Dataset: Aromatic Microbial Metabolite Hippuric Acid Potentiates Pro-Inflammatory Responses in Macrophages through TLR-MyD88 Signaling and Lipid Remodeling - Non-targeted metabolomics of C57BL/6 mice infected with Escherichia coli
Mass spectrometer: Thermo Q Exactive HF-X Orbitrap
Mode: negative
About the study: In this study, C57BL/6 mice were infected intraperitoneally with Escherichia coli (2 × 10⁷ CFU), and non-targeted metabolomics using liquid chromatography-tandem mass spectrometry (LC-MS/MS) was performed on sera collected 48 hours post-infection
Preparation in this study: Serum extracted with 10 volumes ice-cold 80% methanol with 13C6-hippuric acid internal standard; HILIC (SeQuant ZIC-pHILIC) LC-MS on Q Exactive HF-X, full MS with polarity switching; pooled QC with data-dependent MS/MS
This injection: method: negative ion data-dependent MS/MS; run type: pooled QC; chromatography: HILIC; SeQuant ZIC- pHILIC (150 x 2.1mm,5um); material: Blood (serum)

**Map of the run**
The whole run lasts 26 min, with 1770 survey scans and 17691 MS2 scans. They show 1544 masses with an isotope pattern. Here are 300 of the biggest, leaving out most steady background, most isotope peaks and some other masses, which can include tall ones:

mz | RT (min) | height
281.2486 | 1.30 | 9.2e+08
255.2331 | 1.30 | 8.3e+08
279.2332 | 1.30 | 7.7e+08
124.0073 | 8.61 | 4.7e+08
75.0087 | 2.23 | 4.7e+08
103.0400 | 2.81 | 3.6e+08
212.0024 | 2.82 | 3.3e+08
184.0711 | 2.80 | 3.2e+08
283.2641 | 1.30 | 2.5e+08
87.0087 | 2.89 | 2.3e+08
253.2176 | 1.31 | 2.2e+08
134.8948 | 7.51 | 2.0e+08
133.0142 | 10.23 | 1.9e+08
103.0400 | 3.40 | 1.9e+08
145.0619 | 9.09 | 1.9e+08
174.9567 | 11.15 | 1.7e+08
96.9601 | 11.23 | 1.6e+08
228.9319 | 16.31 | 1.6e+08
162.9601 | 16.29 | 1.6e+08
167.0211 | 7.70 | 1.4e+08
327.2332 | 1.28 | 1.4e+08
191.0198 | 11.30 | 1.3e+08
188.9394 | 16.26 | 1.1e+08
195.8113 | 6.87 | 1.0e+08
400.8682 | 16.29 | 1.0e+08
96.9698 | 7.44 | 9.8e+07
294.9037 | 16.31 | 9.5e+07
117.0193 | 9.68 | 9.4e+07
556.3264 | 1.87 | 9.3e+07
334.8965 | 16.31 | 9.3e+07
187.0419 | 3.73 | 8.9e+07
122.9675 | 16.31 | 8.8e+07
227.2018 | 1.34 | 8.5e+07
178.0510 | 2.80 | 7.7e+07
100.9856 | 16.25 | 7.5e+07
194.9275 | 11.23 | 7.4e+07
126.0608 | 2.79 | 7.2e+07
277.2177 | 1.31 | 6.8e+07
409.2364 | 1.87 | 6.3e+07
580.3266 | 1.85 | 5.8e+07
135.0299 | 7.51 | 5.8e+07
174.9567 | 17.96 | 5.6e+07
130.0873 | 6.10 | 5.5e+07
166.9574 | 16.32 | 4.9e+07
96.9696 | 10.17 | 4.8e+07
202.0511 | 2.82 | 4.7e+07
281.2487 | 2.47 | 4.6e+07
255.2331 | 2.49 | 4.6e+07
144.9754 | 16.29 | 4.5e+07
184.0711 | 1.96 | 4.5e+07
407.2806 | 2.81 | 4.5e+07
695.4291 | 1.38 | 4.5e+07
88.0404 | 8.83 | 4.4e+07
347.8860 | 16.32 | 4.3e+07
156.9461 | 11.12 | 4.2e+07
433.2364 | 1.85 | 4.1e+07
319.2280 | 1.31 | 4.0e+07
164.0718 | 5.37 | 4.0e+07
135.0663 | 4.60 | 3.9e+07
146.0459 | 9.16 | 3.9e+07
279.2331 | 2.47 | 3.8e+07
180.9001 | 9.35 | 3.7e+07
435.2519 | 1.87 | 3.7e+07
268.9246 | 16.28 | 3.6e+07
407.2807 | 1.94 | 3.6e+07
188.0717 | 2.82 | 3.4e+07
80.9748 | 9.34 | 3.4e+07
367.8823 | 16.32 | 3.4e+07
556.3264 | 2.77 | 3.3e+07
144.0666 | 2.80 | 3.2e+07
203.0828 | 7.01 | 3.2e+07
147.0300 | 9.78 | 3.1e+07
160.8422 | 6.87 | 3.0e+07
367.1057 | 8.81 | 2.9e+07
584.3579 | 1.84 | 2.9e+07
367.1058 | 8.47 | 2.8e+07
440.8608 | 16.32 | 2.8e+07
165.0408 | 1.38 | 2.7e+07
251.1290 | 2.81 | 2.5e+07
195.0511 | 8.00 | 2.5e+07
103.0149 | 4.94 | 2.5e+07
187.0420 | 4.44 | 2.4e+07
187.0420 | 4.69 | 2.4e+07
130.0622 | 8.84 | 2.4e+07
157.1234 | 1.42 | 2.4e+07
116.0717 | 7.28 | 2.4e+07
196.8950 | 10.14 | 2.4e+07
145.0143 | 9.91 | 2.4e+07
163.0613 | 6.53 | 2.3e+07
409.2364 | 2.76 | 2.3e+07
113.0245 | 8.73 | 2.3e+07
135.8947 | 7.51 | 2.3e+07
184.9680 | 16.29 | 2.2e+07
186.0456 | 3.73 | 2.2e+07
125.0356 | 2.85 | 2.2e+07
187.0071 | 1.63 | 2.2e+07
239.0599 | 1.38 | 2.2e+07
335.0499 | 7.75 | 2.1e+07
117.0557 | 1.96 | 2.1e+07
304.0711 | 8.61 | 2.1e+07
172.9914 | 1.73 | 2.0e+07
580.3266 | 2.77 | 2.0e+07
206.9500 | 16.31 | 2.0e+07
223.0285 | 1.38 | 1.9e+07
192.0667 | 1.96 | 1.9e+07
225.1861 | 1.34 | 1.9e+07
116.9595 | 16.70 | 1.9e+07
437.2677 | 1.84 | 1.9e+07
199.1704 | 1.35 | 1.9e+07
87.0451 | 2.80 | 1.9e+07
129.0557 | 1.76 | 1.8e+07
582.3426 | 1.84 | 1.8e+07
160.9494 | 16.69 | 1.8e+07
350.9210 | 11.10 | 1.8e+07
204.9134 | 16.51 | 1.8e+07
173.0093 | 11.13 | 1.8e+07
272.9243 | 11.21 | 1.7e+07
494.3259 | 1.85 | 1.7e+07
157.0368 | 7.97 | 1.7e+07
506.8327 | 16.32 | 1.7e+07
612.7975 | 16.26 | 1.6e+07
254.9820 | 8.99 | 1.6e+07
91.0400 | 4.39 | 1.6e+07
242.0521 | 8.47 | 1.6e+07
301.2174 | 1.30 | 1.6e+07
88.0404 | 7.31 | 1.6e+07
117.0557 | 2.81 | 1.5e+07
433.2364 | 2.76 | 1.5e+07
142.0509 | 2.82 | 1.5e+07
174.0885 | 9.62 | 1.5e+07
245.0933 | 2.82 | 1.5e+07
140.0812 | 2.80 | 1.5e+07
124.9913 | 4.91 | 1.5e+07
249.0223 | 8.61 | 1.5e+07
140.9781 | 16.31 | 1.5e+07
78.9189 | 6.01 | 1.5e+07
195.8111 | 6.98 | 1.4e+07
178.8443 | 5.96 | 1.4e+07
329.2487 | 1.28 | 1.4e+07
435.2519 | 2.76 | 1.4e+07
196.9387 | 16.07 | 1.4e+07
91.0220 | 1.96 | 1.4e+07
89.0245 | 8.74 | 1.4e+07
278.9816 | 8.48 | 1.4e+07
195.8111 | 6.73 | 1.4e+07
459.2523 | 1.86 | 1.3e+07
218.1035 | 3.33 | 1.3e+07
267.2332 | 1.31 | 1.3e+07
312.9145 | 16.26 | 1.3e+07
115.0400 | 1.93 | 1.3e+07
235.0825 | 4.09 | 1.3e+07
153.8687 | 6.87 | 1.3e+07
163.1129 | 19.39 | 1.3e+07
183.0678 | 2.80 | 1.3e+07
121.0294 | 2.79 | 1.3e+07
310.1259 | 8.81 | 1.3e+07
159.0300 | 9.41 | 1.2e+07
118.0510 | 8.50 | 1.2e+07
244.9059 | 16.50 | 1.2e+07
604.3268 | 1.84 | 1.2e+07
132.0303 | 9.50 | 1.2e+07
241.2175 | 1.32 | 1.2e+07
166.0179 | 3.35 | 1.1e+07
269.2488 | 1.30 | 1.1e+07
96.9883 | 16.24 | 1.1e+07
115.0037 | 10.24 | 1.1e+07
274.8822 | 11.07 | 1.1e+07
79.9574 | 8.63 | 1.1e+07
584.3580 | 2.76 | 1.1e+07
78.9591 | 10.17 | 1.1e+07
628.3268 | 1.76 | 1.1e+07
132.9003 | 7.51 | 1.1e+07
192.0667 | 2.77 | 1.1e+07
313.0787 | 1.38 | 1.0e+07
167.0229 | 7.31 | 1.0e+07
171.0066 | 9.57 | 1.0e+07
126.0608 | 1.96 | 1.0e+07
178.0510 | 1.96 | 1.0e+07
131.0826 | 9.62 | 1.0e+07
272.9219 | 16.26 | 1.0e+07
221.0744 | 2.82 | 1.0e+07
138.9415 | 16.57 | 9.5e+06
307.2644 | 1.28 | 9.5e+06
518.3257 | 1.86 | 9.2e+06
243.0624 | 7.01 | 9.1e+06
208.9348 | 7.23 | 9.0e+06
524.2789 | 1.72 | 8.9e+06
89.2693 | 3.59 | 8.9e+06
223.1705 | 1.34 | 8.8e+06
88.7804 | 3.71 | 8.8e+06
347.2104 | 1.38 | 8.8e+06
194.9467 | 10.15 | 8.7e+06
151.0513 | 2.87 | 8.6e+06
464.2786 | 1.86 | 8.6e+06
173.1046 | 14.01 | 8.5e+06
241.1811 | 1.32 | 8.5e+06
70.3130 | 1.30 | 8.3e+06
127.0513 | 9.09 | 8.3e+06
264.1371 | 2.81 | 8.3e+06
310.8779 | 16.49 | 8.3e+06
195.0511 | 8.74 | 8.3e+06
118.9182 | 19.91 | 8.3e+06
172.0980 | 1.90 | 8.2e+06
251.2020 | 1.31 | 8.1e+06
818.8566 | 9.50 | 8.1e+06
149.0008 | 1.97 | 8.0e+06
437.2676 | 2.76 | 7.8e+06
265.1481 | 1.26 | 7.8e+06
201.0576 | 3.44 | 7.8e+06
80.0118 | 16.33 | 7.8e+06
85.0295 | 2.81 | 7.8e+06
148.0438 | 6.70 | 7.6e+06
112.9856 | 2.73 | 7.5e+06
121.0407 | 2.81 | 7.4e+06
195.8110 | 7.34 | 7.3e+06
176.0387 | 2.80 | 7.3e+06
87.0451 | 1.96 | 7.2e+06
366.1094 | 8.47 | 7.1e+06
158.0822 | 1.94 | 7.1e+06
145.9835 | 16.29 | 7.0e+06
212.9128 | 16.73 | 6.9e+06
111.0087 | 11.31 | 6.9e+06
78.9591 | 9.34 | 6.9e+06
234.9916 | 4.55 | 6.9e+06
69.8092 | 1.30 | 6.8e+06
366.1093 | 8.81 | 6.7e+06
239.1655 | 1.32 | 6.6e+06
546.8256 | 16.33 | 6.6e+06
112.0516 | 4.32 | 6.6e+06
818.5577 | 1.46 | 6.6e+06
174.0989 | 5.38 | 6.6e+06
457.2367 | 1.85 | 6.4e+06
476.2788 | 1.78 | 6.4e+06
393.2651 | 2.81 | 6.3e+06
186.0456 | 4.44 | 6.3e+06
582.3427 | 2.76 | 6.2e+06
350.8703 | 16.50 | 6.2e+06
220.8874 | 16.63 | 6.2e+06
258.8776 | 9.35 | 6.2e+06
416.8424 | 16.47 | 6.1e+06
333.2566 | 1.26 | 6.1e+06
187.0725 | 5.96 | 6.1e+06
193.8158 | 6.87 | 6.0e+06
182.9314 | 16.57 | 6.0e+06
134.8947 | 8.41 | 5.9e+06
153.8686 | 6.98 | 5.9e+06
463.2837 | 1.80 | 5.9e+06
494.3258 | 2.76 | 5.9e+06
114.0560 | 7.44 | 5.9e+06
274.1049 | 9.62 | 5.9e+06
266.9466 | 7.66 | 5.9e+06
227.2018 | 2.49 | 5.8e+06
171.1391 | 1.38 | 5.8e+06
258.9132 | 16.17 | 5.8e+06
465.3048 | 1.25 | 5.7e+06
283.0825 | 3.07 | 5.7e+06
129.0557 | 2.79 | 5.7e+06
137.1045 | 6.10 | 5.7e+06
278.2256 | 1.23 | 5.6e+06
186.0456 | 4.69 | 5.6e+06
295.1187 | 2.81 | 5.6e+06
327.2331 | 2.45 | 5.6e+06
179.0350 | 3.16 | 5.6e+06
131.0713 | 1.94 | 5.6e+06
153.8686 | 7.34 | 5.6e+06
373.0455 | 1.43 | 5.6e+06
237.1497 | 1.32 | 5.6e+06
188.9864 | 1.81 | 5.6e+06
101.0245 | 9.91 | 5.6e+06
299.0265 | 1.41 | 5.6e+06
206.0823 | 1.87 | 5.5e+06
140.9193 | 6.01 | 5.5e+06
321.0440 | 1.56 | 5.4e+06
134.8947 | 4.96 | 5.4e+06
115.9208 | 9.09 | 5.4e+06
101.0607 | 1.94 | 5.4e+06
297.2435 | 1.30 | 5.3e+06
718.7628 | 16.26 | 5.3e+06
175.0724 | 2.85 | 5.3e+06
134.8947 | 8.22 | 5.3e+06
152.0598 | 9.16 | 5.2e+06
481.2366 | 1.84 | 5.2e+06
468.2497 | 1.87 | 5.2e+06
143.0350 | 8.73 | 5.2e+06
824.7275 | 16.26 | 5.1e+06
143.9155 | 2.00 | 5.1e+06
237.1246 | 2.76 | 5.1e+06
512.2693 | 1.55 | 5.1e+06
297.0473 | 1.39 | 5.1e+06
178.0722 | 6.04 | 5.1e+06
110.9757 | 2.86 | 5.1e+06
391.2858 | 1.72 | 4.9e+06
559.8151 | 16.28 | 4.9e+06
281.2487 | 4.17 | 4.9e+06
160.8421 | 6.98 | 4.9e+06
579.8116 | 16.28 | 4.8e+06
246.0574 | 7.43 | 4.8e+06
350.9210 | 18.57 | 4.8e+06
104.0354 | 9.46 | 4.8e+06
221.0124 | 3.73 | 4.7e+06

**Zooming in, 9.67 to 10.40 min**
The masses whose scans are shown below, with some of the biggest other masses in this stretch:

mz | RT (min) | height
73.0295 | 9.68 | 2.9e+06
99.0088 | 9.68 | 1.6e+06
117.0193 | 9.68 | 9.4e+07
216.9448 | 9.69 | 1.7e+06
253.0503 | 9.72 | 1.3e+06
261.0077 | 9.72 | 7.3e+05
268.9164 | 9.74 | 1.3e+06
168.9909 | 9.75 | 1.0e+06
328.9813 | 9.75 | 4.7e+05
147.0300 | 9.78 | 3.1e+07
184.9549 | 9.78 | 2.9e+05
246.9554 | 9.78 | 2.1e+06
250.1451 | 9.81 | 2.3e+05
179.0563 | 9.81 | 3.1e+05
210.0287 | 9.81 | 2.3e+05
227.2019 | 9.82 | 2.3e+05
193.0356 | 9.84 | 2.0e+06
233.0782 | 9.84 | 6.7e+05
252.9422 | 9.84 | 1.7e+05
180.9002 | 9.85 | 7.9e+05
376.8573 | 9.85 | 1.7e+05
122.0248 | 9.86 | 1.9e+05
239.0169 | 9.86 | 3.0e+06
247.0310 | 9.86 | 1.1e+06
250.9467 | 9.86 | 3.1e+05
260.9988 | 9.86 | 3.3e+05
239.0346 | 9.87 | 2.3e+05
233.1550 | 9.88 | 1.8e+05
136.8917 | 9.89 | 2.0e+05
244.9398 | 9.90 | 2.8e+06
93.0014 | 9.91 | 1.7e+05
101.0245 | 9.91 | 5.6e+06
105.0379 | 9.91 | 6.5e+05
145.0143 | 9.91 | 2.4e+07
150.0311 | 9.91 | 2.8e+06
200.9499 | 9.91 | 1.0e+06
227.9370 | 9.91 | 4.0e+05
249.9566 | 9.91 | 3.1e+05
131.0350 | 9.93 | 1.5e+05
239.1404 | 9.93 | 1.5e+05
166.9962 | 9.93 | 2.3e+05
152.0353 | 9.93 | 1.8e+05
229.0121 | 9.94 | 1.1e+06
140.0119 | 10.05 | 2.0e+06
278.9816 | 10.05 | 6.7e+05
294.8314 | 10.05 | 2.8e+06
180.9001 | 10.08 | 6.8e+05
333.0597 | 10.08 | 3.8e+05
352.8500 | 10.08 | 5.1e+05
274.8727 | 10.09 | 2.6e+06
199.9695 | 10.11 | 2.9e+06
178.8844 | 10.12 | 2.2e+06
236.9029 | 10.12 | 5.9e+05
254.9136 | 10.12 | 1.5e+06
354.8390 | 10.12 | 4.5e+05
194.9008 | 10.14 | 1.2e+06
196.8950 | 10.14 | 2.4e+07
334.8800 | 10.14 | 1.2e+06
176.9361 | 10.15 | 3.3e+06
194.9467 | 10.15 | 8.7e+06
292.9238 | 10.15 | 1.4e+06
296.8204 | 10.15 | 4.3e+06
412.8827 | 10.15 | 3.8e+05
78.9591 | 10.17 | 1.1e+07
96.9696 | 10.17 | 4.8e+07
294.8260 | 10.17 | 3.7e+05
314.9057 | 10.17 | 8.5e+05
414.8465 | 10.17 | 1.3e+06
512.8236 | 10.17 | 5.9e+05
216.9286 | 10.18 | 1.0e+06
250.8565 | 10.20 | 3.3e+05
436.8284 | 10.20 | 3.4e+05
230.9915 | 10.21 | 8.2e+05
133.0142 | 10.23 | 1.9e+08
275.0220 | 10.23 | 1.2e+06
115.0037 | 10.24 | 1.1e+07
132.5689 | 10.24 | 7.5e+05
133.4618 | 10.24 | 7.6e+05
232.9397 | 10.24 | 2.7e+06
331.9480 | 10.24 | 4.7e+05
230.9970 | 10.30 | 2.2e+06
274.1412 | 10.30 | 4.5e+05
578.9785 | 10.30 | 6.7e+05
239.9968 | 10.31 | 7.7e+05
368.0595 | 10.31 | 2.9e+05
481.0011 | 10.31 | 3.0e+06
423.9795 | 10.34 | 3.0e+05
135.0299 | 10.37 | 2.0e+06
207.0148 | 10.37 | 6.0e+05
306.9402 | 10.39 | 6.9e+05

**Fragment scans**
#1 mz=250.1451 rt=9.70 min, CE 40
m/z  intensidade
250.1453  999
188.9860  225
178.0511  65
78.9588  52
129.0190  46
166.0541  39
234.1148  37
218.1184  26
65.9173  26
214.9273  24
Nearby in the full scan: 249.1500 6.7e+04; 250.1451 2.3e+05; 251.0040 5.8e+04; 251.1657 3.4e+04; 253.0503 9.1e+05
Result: Best ion formula, uncertain: C14H20NO3-. This spectrum alone may not be enough to confirm it.

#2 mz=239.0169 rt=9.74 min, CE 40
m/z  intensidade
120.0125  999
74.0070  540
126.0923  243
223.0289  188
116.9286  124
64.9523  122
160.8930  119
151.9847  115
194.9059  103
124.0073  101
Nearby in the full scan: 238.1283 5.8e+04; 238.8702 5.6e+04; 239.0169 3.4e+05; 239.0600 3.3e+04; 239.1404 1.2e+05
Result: Best structure, with high confidence: Cystine, NC(CSSCC(N)C(=O)O)C(=O)O (C6H12N2O4S2, [M-H]-). Class: Carboxylic acids and derivatives.
Candidates for C6H12N2O4S2 [M-H]-, with the chance of each:
- Cystine, NC(CSSCC(N)C(=O)O)C(=O)O (0.90)
- none of these (0.10)
Annotated peaks:
- 64.9523 HS2-
- 74.0070 C2H4NS-
- 120.0125 C3H6NO2S-
- 124.0073 C2H6NO3S-
- 151.9847 C3H6NO2S2-

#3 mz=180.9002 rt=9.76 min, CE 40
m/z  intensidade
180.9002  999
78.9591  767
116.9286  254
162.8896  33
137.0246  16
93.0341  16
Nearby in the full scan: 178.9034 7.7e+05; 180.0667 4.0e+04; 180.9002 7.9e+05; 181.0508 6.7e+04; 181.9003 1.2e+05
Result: Likely inorganic or metal-containing ion.

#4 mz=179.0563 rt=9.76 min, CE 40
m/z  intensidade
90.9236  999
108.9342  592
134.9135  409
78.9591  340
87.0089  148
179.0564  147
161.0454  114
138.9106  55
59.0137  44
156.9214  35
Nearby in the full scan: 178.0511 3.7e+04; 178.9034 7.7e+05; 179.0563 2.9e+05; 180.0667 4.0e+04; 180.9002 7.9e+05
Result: The ion is C6H11O6-. Some main peaks are unassigned, so the spectrum may be mixed. The spectrum may be mixed.

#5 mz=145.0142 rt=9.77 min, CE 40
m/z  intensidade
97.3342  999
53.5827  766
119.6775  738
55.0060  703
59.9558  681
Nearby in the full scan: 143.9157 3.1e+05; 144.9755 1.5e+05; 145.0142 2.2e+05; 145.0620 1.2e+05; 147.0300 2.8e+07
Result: The ion is C5H5O5-. This ion alone may not settle the call. Some main peaks are unassigned, so the spectrum may be mixed. The spectrum may be mixed.

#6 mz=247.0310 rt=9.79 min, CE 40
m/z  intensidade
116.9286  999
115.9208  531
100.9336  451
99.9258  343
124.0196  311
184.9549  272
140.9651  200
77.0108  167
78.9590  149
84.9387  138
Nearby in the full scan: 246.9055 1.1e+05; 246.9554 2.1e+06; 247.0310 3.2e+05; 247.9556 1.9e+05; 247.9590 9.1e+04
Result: Likely inorganic or metal-containing ion. The spectrum may be mixed.

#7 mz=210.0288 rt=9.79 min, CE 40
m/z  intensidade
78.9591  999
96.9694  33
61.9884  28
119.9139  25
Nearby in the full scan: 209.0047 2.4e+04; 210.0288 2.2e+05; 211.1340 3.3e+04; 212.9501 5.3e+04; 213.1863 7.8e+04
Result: Likely formula C4H10N3O5P ([M-H]-, ion C4H9N3O5P-).
Candidates for C4H10N3O5P [M-H]-, with the chance of each:
- Phosphocreatine, CN(CC(=O)O)C(=N)NP(=O)(O)O (0.15)
- phosphono 2-[carbamimidoyl(methyl)amino]acetate, CN(CC(=O)OP(=O)(O)O)C(=N)N (0.03)
- none of these (0.82)
Annotated peaks:
- 78.9591 O3P-

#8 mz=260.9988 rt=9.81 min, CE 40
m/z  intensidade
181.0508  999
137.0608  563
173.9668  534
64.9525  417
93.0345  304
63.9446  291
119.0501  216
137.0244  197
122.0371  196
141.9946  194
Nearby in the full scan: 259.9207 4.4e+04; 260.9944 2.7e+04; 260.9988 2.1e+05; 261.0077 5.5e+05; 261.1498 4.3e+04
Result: Comes out with scan 2, and together they fit one molecule, C6H12N2O4S2, as [M-H]- there and [M+Na-2H]- here. Going by this scan only: Formula: undetermined. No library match. The spectrum may be mixed.

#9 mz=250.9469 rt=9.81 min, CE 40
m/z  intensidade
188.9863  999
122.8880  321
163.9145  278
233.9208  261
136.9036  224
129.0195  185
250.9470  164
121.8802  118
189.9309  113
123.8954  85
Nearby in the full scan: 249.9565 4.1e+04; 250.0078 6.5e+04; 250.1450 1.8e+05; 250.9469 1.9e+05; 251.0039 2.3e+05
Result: Likely inorganic or metal-containing ion. The spectrum may be mixed.

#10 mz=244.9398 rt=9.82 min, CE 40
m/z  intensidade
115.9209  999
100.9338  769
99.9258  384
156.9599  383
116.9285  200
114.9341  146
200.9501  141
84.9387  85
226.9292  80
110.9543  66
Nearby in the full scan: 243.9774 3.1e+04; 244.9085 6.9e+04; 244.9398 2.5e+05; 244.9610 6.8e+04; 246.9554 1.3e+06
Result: Likely inorganic or metal-containing ion.

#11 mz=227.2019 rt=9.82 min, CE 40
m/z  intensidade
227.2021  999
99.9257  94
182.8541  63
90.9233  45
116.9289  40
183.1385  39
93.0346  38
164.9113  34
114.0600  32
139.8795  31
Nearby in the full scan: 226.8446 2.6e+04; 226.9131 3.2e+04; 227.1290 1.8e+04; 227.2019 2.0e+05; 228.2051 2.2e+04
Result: Best ion formula, uncertain: C14H27O2-. A better scan would help confirm this.

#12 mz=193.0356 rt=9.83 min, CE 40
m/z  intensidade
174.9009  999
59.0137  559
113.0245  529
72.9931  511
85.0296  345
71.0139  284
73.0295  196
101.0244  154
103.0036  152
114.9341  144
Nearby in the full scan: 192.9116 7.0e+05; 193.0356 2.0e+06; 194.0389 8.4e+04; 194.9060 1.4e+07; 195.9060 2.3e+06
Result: The ion is C6H9O7-. Class: Organooxygen compounds.
Annotated peaks:
- 59.0137 C2H3O2-
- 71.0139 C3H3O2-
- 72.9931 C2HO3-
- 73.0295 C3H5O2-
- 85.0296 C4H5O2-
- 101.0244 C4H5O3-
- 103.0036 C3H3O4-
- 113.0245 C5H5O3-

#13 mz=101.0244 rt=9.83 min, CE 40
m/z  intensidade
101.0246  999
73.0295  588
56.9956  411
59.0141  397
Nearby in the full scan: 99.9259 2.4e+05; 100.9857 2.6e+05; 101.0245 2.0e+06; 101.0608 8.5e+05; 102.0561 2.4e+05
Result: The ion is C4H5O3-.
Annotated peaks:
- 59.0141 C2H3O2-
- 73.0295 C3H5O2-
- 101.0246 C4H5O3- precursor

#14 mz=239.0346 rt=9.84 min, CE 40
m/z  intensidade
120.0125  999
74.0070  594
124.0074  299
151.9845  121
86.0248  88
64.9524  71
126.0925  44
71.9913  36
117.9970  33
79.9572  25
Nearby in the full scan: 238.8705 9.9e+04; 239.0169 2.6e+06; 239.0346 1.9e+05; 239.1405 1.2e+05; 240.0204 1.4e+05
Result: Best ion formula, uncertain: C6H11N2O6S-. The spectrum may be mixed.
Annotated peaks:
- 74.0070 C2H4NS-
- 86.0248 C3H4NO2-
- 120.0125 C3H6NO2S-
- 124.0074 C2H6NO3S-

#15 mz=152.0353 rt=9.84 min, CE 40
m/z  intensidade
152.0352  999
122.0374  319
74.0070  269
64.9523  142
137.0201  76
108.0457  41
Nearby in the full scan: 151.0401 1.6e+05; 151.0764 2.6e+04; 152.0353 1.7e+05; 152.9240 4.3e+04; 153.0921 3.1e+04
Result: The ion is C7H6NO3-. A better scan would help confirm this.

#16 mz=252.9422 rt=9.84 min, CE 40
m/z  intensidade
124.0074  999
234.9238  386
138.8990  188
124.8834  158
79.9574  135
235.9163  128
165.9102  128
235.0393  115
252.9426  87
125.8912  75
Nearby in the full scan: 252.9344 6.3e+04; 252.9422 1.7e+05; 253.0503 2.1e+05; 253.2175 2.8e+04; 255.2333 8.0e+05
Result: Likely inorganic or metal-containing ion. The spectrum may be mixed.

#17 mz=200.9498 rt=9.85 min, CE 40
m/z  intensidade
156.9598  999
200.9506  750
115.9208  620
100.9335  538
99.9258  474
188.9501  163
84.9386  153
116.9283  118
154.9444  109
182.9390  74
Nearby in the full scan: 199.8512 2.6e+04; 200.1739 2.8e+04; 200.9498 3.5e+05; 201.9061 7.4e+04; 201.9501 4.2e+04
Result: Likely inorganic or metal-containing ion.

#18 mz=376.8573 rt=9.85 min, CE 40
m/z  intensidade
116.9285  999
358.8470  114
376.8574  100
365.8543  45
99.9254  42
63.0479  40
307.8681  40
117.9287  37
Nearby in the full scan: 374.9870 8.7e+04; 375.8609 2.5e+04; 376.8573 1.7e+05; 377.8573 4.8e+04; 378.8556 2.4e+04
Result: Likely inorganic or metal-containing ion.

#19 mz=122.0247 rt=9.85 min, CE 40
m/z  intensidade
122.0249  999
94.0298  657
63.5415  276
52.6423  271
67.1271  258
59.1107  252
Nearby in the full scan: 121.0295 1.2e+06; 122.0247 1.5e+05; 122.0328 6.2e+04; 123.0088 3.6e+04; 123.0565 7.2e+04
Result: The ion is C6H4NO2-. A better scan would help confirm this.

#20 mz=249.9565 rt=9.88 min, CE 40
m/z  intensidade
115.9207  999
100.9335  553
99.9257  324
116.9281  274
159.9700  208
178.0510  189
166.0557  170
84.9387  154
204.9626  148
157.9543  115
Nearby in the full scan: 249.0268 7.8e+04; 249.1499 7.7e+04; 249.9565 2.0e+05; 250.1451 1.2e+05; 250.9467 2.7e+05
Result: Likely inorganic or metal-containing ion.

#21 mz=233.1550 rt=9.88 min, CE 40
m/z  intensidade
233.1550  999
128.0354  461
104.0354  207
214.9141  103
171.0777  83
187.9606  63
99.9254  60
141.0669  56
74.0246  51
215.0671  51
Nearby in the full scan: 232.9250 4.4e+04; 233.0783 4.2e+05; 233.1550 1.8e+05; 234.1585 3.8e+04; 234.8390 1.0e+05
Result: Best ion formula, uncertain: C15H21O2-. The spectrum may be mixed.

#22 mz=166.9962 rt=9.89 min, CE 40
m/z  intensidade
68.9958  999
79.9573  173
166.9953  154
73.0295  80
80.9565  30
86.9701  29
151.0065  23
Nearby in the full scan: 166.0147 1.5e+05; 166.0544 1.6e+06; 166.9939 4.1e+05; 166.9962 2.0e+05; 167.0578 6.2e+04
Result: Likely formula C4H4O3 ([M-H+HCOONa]-, ion C5H4NaO5-). This ion alone may not settle the call.
Annotated peaks:
- 68.9958 CH2NaO2-
- 166.9953 C5H4NaO5- precursor

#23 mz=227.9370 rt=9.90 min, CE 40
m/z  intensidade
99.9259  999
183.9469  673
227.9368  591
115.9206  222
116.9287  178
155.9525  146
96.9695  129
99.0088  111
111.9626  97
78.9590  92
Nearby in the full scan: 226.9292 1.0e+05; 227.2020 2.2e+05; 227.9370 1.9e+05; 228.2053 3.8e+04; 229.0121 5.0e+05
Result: Likely inorganic or metal-containing ion.

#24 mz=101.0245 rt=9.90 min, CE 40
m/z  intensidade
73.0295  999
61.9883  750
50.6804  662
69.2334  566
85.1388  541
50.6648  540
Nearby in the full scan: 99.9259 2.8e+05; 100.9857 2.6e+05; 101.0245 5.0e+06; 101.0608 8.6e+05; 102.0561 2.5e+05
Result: The ion is C4H5O3-. A better scan would help confirm this. Some main peaks are unassigned, so the spectrum may be mixed.

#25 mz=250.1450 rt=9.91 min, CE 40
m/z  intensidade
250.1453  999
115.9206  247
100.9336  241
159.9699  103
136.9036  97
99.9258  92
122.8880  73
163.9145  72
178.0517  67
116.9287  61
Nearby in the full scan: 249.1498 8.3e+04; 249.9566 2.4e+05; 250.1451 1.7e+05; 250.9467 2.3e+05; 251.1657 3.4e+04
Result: Best ion formula, uncertain: C14H20NO3-. This spectrum alone may not be enough to confirm it. The spectrum may be mixed.

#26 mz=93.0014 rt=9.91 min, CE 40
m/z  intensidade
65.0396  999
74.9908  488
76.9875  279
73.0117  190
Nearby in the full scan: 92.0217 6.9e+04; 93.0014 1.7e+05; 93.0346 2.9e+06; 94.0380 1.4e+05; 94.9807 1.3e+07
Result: Best ion formula, uncertain: C2H5O2S-. This ion alone may not settle the call. The spectrum may be mixed.

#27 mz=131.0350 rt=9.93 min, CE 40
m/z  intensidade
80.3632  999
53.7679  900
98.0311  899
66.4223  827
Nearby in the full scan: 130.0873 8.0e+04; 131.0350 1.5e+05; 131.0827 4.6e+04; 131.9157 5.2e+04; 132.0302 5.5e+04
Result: Best ion formula, uncertain: C5H7O4-. This ion alone may not settle the call. Some main peaks are unassigned, so the spectrum may be mixed.

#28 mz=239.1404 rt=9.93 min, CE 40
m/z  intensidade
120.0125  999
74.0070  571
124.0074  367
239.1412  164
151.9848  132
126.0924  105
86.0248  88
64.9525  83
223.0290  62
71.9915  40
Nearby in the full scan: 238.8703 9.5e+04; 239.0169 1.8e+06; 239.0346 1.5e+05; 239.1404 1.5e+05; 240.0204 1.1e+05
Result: Formula: undetermined. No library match. The spectrum may be mixed.

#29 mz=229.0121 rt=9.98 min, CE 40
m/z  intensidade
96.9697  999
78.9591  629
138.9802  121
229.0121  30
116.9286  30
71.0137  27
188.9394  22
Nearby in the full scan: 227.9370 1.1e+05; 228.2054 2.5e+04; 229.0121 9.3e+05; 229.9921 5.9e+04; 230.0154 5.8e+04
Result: Tentatively Ribose-5-phosphate, O=CC(O)C(O)C(O)COP(=O)(O)O (C5H11O8P, [M-H]-).
Candidates for C5H11O8P [M-H]-, with the chance of each:
- Ribose-5-phosphate, O=CC(O)C(O)C(O)COP(=O)(O)O (0.59)
- Ribose 5-phosphate, O=P(O)(O)OCC1OC(O)C(O)C1O (0.08)
- none of these (0.33)
Annotated peaks:
- 78.9591 O3P-
- 96.9697 H2O4P-
- 138.9802 C2H4O5P-
- 229.0121 C5H10O8P- precursor

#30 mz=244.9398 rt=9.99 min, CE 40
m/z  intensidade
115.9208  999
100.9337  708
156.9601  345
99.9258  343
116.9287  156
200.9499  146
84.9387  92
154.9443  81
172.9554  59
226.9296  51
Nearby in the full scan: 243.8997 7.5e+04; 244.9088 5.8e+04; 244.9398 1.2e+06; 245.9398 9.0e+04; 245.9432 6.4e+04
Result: Likely inorganic or metal-containing ion.

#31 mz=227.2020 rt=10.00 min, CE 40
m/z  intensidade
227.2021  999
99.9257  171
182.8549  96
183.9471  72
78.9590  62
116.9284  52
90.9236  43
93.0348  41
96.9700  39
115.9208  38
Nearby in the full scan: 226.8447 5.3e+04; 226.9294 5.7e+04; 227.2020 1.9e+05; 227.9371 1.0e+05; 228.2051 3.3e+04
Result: Likely formula C14H28O2 ([M-H]-, ion C14H27O2-).

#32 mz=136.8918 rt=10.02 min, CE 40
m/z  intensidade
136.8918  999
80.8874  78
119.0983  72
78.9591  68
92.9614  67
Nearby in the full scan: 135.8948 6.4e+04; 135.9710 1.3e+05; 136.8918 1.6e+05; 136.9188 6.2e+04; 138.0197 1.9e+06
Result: Likely inorganic or metal-containing ion. The spectrum may be mixed.

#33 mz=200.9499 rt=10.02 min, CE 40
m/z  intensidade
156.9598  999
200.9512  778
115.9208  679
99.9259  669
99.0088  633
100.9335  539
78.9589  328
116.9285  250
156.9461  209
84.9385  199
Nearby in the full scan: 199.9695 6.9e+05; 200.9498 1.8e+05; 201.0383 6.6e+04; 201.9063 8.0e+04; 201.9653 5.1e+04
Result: Likely inorganic or metal-containing ion. The spectrum may be mixed.

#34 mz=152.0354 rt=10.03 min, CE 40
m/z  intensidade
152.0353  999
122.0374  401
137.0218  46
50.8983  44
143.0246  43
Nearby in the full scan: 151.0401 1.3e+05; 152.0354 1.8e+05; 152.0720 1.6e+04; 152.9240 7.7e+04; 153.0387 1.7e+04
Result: Likely formula C7H7NO3 ([M-H]-, ion C7H6NO3-).

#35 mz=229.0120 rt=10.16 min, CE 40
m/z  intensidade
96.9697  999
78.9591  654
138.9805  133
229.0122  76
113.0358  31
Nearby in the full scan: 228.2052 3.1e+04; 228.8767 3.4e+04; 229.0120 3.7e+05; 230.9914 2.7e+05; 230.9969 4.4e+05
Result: The ion is C5H10O8P-.
Annotated peaks:
- 78.9591 O3P-
- 96.9697 H2O4P-
- 138.9805 C2H4O5P-
- 229.0122 C5H10O8P- precursor

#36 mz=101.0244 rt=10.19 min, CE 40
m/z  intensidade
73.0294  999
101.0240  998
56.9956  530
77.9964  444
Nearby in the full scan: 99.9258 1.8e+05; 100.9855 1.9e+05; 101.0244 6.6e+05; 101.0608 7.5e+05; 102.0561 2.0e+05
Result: The ion is C4H5O3-.
Annotated peaks:
- 73.0294 C3H5O2-
- 101.0240 C4H5O3- precursor

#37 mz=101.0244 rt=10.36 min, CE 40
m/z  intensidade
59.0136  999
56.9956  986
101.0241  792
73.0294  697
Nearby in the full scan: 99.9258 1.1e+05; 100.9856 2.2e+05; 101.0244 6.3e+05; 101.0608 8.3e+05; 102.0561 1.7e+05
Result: The ion is C4H5O3-.
Annotated peaks:
- 59.0136 C2H3O2-
- 73.0294 C3H5O2-
- 101.0241 C4H5O3- precursor

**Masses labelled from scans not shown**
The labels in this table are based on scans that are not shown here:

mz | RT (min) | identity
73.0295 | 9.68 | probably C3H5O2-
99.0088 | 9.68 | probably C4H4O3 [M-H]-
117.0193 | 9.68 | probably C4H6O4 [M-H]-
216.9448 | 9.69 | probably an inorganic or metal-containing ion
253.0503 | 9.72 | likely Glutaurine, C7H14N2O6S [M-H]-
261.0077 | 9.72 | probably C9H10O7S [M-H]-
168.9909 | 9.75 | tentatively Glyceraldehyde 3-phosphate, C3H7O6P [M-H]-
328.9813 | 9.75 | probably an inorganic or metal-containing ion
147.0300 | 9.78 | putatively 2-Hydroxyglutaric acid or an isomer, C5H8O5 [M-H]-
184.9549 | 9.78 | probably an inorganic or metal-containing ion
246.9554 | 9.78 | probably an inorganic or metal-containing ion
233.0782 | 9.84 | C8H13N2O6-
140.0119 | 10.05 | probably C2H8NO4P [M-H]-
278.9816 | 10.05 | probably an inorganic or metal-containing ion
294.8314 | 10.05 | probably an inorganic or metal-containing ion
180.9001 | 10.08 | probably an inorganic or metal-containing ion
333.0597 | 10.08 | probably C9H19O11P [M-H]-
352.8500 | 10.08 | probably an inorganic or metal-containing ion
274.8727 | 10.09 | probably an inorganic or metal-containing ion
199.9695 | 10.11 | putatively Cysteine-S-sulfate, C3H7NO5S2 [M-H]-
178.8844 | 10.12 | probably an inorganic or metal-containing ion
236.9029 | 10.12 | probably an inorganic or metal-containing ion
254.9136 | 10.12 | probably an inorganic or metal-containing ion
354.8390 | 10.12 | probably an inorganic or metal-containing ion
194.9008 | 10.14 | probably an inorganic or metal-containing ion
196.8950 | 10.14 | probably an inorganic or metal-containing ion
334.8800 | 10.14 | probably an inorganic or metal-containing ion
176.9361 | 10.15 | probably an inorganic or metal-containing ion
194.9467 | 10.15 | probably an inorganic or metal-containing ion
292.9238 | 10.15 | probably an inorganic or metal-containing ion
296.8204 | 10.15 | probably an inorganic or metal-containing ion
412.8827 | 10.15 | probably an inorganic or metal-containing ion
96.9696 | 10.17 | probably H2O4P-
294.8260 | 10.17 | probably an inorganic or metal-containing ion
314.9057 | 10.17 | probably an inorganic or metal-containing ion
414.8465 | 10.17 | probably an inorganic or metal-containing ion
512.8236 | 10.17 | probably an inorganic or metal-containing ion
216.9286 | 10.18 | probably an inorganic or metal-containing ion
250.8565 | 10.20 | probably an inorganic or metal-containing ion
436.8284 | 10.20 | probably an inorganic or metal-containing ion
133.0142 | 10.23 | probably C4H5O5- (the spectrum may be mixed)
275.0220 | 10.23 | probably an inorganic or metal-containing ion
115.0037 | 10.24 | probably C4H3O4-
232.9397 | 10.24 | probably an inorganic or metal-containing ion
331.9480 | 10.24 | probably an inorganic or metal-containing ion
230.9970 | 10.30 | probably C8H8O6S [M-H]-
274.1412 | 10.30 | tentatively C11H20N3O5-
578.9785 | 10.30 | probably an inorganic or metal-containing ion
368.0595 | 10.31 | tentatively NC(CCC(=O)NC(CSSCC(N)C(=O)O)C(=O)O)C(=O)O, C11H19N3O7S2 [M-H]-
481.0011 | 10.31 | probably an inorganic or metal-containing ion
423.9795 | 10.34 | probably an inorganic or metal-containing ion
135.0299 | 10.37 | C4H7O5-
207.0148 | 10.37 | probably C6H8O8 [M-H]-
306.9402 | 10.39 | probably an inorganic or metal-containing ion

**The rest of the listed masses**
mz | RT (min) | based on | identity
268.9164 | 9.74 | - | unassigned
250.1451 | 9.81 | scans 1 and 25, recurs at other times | tentatively C14H20NO3- (perhaps background, or a peak's tail)
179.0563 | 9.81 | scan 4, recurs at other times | probably C6H11O6- (the spectrum may be mixed) (perhaps background, or a peak's tail)
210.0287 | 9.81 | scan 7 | probably C4H10N3O5P [M-H]-
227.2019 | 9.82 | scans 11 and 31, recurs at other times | probably C14H28O2 [M-H]- (perhaps background, or a peak's tail)
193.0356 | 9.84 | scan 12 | C6H9O7-
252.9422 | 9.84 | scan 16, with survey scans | probably an isotope peak of 250.9467
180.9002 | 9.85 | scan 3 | probably an inorganic or metal-containing ion
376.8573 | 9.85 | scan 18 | probably an inorganic or metal-containing ion
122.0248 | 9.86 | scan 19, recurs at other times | probably C6H4NO2- (perhaps background, or a peak's tail)
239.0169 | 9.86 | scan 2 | Cystine, C6H12N2O4S2 [M-H]-
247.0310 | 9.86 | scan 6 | probably an inorganic or metal-containing ion
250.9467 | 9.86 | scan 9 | probably an inorganic or metal-containing ion
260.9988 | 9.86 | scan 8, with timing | probably [M+Na-2H]- of the molecule that gives 239.0169 (Cystine)
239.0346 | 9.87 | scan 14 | tentatively C6H11N2O6S- (the spectrum may be mixed)
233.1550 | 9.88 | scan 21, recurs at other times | tentatively C15H21O2- (the spectrum may be mixed) (perhaps background, or a peak's tail)
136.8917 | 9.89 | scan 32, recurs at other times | probably an inorganic or metal-containing ion (perhaps background, or a peak's tail)
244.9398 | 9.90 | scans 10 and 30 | probably an inorganic or metal-containing ion
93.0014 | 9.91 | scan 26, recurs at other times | tentatively C2H5O2S- (the spectrum may be mixed) (perhaps background, or a peak's tail)
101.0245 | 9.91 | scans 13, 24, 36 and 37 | C4H5O3-
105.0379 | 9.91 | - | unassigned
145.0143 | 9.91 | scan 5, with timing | probably [M+HCOO]- of the molecule that gives 166.9962 (C4H4O3)
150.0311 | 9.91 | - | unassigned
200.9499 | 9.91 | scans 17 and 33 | probably an inorganic or metal-containing ion
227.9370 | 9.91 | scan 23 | probably an inorganic or metal-containing ion
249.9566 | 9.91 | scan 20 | probably an inorganic or metal-containing ion
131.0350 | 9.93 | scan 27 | tentatively C5H7O4- (the spectrum may be mixed)
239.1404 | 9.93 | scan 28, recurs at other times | unassigned (perhaps background, or a peak's tail)
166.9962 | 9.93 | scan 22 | probably C4H4O3 [M-H+HCOONa]-
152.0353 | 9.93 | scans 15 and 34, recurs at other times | probably C7H7NO3 [M-H]- (perhaps background, or a peak's tail)
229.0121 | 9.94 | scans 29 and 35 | tentatively Ribose-5-phosphate, C5H11O8P [M-H]-
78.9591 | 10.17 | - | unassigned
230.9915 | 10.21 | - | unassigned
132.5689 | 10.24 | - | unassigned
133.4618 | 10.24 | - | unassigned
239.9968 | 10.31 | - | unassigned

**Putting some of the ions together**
- At 9.86 min, 2 masses probably come from one molecule, Cystine (C6H12N2O4S2): 239.0169 [M-H]- and 260.9988 [M+Na-2H]-.
- At 9.93 min, 2 masses probably come from one molecule, C4H4O3: 166.9962 [M-H+HCOONa]- and 145.0143 [M+HCOO]-.